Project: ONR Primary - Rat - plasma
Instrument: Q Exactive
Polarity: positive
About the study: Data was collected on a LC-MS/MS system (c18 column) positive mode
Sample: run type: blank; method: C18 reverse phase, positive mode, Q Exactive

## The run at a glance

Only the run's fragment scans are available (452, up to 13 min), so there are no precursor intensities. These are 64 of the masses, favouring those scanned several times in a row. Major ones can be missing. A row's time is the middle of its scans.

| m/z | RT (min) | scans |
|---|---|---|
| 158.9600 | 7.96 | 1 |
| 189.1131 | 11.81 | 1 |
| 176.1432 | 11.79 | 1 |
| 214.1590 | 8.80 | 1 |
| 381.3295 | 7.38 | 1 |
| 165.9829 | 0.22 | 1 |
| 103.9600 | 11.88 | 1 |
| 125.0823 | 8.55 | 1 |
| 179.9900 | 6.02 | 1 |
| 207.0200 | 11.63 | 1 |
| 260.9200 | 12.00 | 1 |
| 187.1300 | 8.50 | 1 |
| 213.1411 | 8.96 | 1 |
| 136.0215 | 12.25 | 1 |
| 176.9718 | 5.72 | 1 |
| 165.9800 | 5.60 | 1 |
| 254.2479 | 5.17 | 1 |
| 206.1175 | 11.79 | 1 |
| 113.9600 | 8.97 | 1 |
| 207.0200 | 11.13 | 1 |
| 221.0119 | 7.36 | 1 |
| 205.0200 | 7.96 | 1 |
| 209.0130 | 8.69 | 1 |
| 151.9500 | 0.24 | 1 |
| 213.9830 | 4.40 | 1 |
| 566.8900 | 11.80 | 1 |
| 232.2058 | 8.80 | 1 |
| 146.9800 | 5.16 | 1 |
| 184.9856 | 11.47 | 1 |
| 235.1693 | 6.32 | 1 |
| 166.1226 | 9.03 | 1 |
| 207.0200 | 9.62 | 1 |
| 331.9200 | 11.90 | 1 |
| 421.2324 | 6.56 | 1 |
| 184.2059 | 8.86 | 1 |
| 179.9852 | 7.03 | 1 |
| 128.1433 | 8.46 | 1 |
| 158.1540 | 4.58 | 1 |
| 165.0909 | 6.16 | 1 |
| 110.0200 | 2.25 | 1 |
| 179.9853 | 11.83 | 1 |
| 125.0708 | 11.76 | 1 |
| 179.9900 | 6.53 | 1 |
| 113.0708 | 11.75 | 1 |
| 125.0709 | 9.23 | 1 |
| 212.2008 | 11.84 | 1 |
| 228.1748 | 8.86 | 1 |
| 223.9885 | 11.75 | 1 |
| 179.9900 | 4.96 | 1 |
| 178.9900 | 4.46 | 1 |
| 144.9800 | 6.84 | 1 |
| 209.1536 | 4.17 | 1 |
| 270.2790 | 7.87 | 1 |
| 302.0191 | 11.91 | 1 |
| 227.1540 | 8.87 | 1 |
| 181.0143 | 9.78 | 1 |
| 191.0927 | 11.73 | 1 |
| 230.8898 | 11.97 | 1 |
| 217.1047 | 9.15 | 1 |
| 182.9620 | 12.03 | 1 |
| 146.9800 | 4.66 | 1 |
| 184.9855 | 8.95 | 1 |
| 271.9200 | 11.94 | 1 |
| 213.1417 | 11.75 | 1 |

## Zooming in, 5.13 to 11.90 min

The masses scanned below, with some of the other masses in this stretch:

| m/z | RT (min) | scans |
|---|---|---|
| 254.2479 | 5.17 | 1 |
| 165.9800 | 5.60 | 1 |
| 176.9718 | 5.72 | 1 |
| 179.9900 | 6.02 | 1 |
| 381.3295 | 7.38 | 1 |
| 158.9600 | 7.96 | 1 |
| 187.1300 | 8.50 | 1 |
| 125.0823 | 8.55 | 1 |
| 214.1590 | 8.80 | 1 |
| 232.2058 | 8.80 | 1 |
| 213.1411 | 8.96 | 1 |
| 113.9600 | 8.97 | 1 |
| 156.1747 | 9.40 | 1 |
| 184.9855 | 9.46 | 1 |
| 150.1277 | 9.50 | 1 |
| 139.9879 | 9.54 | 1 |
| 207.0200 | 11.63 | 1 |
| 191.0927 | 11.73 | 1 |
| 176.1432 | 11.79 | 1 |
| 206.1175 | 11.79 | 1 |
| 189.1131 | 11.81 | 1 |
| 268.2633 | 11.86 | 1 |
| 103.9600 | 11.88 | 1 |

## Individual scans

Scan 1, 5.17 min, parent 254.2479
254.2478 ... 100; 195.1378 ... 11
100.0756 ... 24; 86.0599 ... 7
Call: Ion formula C16H32NO+; adduct and structure open.
Annotated peaks: 254.2478 = C16H32NO+ precursor; 100.0756 = C5H10NO+; 86.0599 = C4H8NO+

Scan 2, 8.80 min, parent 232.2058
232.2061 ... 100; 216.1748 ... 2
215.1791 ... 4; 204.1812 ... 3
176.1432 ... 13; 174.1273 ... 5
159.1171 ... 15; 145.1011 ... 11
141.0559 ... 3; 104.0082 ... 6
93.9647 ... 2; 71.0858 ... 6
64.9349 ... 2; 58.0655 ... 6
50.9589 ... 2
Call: Ion formula C16H26N+; adduct and structure open.
Annotated peaks: 232.2061 = C16H26N+ precursor; 216.1748 = C15H22N+; 215.1791 = C16H23+; 176.1432 = C12H18N+; 174.1273 = C12H16N+; 159.1171 = C12H15+; 145.1011 = C11H13+; 71.0858 = C5H11+; 58.0655 = C3H8N+

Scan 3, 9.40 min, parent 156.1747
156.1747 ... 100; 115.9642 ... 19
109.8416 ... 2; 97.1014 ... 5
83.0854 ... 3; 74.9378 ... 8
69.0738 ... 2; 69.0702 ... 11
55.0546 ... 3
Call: Ion formula C10H22N+; adduct and structure open.

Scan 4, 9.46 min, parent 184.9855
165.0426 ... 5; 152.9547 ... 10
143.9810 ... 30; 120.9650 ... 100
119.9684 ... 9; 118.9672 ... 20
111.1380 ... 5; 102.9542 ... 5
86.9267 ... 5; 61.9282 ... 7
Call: Reads as inorganic or metal-containing ion.

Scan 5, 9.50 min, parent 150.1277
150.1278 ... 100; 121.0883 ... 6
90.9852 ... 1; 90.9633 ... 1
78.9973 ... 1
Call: Ion formula C10H16N+; adduct and structure open. Likely class: Organonitrogen compounds.
Annotated peaks: 150.1278 = C10H16N+ precursor; 121.0883 = C8H11N+•

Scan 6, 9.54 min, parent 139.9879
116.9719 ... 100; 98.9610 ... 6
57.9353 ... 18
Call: Reads as inorganic or metal-containing ion.

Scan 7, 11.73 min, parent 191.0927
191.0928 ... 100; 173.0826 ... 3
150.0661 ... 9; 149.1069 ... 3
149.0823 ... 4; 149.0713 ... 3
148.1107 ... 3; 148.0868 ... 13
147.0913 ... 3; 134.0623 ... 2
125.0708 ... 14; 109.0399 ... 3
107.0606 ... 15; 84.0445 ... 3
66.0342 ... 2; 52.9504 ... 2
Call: Ion formula C9H11N4O+; adduct and structure open.
Annotated peaks: 191.0928 = C9H11N4O+ precursor; 173.0826 = C9H9N4+; 150.0661 = C7H8N3O+; 149.0823 = C7H9N4+; 149.0713 = C8H9N2O+; 148.0868 = C8H10N3+; 125.0708 = C6H9N2O+; 109.0399 = C5H5N2O+; 107.0606 = C6H7N2+; 84.0445 = C4H6NO+; 66.0342 = C4H4N+

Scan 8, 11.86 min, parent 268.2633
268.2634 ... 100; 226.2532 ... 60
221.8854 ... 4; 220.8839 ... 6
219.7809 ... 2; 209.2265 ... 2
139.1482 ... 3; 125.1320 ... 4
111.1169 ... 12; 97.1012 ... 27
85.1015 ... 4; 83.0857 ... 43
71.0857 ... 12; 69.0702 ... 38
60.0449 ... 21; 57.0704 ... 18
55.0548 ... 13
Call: Ion formula C17H34NO+; adduct and structure open.
Annotated peaks: 268.2634 = C17H34NO+ precursor; 226.2532 = C15H32N+; 209.2265 = C15H29+; 139.1482 = C10H19+; 125.1320 = C9H17+; 111.1169 = C8H15+; 97.1012 = C7H13+; 85.1015 = C6H13+; 83.0857 = C6H11+; 71.0857 = C5H11+; 69.0702 = C5H9+; 60.0449 = C2H6NO+; 57.0704 = C4H9+; 55.0548 = C4H7+

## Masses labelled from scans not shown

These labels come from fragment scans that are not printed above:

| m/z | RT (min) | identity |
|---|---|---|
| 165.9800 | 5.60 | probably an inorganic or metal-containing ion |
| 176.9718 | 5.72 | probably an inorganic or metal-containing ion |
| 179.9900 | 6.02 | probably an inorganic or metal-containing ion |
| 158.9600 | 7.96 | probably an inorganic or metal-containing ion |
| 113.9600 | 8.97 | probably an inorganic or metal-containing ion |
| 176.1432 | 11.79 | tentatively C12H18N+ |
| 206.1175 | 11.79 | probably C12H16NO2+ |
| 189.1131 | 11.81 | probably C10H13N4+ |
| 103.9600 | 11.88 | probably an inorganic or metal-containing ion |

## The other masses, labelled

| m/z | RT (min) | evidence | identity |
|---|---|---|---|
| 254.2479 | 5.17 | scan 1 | C16H32NO+ |
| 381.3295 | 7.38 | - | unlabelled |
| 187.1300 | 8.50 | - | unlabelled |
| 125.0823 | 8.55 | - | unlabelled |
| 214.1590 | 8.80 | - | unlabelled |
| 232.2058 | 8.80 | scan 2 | C16H26N+ |
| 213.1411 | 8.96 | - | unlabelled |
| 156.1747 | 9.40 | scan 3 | probably C10H22N+ |
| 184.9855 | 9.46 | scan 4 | probably an inorganic or metal-containing ion |
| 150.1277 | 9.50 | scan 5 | C10H16N+ |
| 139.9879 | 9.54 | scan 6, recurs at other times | probably an inorganic or metal-containing ion (perhaps background, or a peak's tail) |
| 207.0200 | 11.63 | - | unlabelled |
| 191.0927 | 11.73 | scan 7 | C9H11N4O+ |
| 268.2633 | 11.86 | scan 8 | C17H34NO+ |